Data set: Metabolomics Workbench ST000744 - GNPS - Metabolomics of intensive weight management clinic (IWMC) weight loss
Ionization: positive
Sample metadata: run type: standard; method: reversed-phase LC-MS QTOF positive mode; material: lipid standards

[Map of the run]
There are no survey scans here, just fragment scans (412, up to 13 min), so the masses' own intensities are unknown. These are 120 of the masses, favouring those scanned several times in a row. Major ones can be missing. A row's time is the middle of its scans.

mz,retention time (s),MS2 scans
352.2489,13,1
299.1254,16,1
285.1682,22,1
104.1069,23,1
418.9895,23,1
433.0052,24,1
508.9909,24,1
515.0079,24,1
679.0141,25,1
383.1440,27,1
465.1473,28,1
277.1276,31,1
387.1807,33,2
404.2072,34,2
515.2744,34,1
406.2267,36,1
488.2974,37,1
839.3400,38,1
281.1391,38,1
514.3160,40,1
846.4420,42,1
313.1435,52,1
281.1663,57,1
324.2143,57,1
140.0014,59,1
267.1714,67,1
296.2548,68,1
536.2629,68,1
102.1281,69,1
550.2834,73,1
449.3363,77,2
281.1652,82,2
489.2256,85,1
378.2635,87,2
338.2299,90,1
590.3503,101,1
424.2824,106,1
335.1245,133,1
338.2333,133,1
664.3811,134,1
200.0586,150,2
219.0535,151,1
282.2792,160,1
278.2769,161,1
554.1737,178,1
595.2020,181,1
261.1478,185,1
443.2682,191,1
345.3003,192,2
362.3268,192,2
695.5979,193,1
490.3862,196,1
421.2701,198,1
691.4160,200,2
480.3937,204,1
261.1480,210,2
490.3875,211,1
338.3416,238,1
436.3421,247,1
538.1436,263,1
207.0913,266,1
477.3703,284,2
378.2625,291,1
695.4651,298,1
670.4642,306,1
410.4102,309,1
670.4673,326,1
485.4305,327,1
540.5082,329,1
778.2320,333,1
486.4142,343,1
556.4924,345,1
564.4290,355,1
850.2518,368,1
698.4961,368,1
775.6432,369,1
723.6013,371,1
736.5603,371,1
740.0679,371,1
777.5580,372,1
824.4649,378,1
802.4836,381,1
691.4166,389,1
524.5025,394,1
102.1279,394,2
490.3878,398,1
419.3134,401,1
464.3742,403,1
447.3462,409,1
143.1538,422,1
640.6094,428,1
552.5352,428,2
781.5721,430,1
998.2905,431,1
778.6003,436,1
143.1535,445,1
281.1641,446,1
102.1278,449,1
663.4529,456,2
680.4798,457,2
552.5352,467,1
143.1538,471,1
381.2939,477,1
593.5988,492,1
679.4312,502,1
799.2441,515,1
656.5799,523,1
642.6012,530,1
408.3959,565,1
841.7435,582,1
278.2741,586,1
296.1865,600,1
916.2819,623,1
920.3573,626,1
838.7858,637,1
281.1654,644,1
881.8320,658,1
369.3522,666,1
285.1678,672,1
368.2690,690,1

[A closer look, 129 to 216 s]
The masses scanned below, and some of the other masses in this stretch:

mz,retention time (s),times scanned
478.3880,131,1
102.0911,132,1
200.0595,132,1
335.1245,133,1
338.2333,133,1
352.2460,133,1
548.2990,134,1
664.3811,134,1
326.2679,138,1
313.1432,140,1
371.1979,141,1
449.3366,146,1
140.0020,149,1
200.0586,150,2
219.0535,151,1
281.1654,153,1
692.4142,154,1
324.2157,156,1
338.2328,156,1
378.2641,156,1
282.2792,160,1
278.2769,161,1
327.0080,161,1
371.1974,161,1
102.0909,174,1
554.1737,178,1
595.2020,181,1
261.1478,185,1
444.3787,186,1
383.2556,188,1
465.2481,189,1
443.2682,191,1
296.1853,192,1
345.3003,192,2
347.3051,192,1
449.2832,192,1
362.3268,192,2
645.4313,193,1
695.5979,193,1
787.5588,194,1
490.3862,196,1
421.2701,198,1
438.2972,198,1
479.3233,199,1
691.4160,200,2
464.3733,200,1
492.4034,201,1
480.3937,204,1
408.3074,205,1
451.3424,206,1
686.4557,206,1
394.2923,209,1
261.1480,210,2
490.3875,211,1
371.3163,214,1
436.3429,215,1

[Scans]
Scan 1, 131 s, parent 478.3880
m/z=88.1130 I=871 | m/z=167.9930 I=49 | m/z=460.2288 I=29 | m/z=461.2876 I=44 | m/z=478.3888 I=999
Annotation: Tentative composition C29H52NO4+. Estimated probability 0.63.
Assigned peaks: 88.1130 C5H14N+; 478.3888 C29H52NO4+ (precursor)

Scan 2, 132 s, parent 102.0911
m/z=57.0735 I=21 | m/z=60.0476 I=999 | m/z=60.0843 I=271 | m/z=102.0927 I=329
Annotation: Tentative composition C5H12NO+.

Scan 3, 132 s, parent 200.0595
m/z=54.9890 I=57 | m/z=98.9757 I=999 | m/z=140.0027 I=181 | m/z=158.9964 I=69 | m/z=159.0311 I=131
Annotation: Reads as calcium adduct ion (CaC7H14NO3+). Estimated probability 0.58.

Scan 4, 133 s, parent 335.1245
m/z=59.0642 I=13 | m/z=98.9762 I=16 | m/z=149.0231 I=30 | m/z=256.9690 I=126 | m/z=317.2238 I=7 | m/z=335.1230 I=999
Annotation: The ion is C19H20NaO4+. This ion alone may not settle the call.

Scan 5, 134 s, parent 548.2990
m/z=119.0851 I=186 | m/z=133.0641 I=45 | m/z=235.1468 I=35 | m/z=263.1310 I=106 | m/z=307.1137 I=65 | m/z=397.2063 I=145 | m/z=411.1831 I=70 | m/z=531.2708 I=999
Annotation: Likely formula C33H38O6 ([M+NH4]+, ion C33H42NO6+). Estimated probability 0.90.
Assigned peaks: 119.0851 C9H11+; 133.0641 C9H9O+; 263.1310 C18H17NO+•; 531.2708 C33H39O6+

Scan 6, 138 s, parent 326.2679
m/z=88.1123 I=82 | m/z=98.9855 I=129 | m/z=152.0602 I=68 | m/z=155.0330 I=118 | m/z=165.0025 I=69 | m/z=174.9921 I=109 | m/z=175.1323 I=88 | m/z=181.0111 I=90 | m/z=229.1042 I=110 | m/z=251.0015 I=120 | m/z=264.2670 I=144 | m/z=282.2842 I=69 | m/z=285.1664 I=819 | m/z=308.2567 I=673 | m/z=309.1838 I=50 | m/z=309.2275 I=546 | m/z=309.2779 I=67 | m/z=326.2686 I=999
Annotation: Mass differences fit H2O to 308.2567. Small ions: 88.1123 C5H14N+. No formula scored well. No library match.

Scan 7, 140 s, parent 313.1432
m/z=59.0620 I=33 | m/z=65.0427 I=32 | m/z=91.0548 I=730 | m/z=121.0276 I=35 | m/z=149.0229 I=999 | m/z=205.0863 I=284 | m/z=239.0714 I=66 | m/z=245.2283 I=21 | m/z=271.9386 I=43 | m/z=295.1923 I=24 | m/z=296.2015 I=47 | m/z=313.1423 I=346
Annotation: [M+H]+ of C19H20O4; probably Benzyl butyl phthalate, CCCCOC(=O)c1ccccc1C(=O)OCc1ccccc1 or a near isomer. Estimated probability 0.81.
Assigned peaks: 91.0548 C7H7+; 149.0229 C8H5O3+; 205.0863 C12H13O3+; 239.0714 C15H11O3+; 313.1423 C19H21O4+ (precursor)
Possible structures for C19H20O4 [M+H]+ (probability): Benzyl butyl phthalate, CCCCOC(=O)c1ccccc1C(=O)OCc1ccccc1 (0.45); other (0.55)

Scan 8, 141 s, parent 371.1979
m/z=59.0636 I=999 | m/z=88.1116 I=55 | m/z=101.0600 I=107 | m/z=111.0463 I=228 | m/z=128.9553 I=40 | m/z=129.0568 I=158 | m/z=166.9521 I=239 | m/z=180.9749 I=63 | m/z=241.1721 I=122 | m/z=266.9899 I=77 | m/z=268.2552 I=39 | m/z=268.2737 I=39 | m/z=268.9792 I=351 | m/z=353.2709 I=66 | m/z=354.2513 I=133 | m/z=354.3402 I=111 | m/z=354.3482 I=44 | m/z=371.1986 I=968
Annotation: Small ions: 101.0600 C5H9O2+, 88.1116 C5H14N+. No formula scored well. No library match.

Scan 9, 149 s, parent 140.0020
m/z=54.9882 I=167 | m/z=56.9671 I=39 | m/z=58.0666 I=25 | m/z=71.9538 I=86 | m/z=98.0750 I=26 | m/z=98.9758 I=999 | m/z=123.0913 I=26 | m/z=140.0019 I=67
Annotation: Reads as inorganic or metal-containing ion. Estimated probability 0.80.

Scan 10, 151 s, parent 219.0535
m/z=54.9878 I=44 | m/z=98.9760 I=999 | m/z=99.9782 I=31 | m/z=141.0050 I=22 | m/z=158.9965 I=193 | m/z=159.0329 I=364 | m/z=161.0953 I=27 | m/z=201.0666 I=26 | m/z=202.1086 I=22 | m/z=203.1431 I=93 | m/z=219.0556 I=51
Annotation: Reads as metal adduct ion. Estimated probability 0.60.

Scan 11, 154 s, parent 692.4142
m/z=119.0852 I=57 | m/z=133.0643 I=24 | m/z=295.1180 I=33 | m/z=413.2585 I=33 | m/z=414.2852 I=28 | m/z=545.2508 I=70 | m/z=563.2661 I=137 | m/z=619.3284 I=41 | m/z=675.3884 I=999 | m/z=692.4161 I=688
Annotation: Mass differences fit NH3 to 675.3884. Small ions: 119.0852 C9H11+. No formula scored well. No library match.

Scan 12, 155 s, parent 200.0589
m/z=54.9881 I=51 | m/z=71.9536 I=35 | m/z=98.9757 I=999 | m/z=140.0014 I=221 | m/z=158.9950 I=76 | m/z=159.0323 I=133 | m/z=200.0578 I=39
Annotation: Reads as calcium adduct ion (CaC7H14NO3+). Estimated probability 0.58.

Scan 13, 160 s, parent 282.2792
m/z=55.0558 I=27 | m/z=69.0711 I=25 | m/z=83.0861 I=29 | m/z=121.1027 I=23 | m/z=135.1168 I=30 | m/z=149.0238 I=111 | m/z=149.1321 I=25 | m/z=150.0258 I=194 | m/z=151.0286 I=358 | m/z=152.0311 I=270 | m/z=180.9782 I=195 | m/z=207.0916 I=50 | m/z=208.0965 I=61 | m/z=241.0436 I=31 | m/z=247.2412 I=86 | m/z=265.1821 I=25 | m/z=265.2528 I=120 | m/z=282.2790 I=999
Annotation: Tentative composition C18H36NO+.

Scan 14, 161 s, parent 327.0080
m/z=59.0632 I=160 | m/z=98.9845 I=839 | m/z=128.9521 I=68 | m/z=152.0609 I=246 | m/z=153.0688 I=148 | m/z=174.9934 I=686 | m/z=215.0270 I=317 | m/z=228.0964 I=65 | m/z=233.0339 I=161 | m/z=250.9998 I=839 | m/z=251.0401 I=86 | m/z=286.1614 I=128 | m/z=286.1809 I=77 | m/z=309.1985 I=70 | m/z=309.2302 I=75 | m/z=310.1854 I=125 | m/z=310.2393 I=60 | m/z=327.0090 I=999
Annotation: Likely formula C9H18Cl3O4P ([M+H]+, ion C9H19Cl3O4P+).

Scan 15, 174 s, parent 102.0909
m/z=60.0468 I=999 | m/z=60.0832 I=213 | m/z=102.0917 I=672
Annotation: Tentative composition C5H12NO+.

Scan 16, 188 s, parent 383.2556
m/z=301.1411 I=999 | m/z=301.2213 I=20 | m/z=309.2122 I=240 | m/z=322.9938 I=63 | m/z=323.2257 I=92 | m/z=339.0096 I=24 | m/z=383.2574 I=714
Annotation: The ion is C20H40KO4+. This ion alone may not settle the call.

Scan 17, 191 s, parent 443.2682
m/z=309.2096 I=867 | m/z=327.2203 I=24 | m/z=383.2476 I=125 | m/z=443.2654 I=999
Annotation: Mass differences fit C2H4O2 to 383.2476. Ranked ion formulas (unconfirmed): C21H39N4O4S+ 0.13. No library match.

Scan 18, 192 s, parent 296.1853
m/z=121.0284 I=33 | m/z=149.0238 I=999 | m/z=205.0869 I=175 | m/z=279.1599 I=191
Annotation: [M+NH4]+ of C16H22O4; probably Dibutyl phthalate, CCCCOC(=O)c1ccccc1C(=O)OCCCC or a near isomer. Estimated probability 0.90.
Assigned peaks: 149.0238 C8H5O3+; 279.1599 C16H23O4+
Possible structures for C16H22O4 [M+NH4]+ (probability): Dibutyl phthalate, CCCCOC(=O)c1ccccc1C(=O)OCCCC (0.45); Diisobutyl phthalate, CC(C)COC(=O)c1ccccc1C(=O)OCC(C)C (0.03); other (0.52)

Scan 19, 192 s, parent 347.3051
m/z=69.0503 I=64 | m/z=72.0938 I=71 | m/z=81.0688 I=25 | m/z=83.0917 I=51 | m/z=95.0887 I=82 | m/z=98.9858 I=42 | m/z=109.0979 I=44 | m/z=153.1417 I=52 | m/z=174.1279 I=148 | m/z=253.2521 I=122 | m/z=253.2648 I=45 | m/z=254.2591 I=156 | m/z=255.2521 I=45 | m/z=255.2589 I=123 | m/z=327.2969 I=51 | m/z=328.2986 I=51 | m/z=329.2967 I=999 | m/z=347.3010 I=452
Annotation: Ranked ion formulas (unconfirmed): C22H39N2O+ 0.92. If right, neutral C22H38N2O, [M+H]+. If C22H39N2O+: assigned product ions: 329.2967 C22H37N2+, 253.2648 C16H33N2+, 253.2521 C17H33O+, 174.1279 C12H16N+. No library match.

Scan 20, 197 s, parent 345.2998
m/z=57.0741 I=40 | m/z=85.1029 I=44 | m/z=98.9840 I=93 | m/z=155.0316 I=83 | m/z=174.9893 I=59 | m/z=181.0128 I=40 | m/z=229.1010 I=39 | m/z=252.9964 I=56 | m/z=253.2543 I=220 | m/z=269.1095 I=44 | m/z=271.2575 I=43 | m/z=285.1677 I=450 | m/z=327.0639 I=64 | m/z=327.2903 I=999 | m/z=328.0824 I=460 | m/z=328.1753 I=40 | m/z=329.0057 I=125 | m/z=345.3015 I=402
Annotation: The ion is C20H41O4+. A better scan would help confirm this.

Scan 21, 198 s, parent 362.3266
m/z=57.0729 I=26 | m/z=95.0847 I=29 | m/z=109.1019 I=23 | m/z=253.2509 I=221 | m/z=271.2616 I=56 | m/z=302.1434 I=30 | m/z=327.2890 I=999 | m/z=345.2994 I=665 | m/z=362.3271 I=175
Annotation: Probably MG 17:0, C20H40O4, as [M+NH4]+. Estimated probability 0.83.
Assigned peaks: 253.2509 C17H33O+; 271.2616 C17H35O2+; 327.2890 C20H39O3+; 345.2994 C20H41O4+; 362.3271 C20H44NO4+ (precursor)

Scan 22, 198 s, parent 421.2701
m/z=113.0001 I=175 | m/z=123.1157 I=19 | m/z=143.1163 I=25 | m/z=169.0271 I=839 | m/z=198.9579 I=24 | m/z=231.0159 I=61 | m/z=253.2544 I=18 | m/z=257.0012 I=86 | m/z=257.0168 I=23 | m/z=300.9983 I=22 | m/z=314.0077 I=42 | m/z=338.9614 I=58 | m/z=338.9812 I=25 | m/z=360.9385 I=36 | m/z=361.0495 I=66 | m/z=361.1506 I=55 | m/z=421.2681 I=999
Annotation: Ranked ion formulas (unconfirmed): C21H42O6P+ 0.10. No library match.

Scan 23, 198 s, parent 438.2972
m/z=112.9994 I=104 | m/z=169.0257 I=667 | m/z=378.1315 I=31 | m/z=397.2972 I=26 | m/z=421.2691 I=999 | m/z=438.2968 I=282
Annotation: Mass differences fit NH3 to 421.2691. Ranked ion formulas (unconfirmed): C21H45NO6P+ 0.73; C26H41NNaO3+ 0.20. If C21H45NO6P+: assigned product ions: 421.2691 C21H42O6P+, 169.0257 C4H10O5P+, 112.9994 CH6O4P+. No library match.

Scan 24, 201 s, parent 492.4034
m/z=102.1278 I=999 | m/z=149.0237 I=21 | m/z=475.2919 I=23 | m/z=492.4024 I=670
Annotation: Tentative composition C30H54NO4+. Estimated probability 0.81.

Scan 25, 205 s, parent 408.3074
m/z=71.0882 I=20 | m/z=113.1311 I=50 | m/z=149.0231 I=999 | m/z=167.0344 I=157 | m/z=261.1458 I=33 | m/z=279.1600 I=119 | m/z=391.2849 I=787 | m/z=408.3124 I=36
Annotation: Likely formula C24H38O4 ([M+NH4]+, ion C24H42NO4+). Estimated probability 0.87.
Assigned peaks: 149.0231 C8H5O3+; 167.0344 C8H7O4+; 279.1600 C16H23O4+; 391.2849 C24H39O4+; 408.3124 C24H42NO4+ (precursor)

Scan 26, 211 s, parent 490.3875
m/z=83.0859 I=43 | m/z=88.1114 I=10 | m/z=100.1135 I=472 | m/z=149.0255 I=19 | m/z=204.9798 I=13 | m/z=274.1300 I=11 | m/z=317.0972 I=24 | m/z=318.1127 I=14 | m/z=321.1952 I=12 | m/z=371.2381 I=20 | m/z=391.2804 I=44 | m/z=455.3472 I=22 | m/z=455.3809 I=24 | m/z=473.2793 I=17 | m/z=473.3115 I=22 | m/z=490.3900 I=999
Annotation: Tentative composition C30H52NO4+. A better scan would help confirm this.

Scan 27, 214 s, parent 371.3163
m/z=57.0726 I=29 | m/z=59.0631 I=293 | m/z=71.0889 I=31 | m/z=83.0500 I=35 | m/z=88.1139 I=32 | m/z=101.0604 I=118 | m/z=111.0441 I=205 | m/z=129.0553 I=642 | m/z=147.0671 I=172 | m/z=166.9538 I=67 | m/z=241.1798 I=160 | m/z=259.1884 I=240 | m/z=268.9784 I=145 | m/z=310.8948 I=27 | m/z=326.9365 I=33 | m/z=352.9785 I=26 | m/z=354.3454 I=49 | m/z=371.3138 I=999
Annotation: Small ions: 129.0553 C6H9O3+, 101.0604 C5H9O2+, 83.0500 C5H7O+. No formula scored well. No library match.

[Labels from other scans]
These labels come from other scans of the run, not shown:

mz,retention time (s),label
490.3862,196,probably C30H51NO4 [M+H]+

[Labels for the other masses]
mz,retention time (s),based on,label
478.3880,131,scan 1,tentatively C29H52NO4+
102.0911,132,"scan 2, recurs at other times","tentatively C5H12NO+ (perhaps background, or a peak's tail)"
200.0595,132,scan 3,probably a calcium adduct ion
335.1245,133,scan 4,probably C19H20NaO4+
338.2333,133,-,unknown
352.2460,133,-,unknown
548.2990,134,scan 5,probably C33H38O6 [M+NH4]+
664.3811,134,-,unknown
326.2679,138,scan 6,unknown
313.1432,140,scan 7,"likely Benzyl butyl phthalate or an isomer, C19H20O4 [M+H]+, usually a lab contaminant"
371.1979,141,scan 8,unknown
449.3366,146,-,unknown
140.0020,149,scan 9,probably an inorganic or metal-containing ion
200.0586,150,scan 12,probably a calcium adduct ion
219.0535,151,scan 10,probably a metal adduct ion
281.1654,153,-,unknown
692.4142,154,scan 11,unknown
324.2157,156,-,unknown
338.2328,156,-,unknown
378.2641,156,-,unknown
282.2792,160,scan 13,tentatively C18H36NO+
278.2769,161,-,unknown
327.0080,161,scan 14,probably C9H18Cl3O4P [M+H]+
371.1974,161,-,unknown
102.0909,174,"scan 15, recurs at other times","tentatively C5H12NO+ (perhaps background, or a peak's tail)"
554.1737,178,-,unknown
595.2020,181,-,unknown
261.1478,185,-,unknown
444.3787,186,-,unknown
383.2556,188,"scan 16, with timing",probably [M+K]+ of the molecule that gives 362.3268 (likely MG 17:0)
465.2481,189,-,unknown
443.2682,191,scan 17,unknown
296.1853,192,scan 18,"likely Dibutyl phthalate or an isomer, C16H22O4 [M+NH4]+, usually a lab contaminant"
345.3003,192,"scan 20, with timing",probably [M+H]+ of the molecule that gives 362.3268 (likely MG 17:0)
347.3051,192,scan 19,unknown
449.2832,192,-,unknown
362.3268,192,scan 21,"likely MG 17:0, C20H40O4 [M+NH4]+"
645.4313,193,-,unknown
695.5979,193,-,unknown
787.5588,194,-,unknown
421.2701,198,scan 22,unknown
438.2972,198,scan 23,unknown
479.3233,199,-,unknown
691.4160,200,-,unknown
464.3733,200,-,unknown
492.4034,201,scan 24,tentatively C30H54NO4+
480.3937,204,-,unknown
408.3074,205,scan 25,probably C24H38O4 [M+NH4]+
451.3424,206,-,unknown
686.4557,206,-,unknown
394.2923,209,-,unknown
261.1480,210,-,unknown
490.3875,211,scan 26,tentatively C30H52NO4+
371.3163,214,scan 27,unknown
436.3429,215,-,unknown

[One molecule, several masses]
- At 192 s, 3 masses probably come from one molecule, likely MG 17:0 (C20H40O4): 362.3268 [M+NH4]+, 345.3003 [M+H]+ and 383.2556 [M+K]+.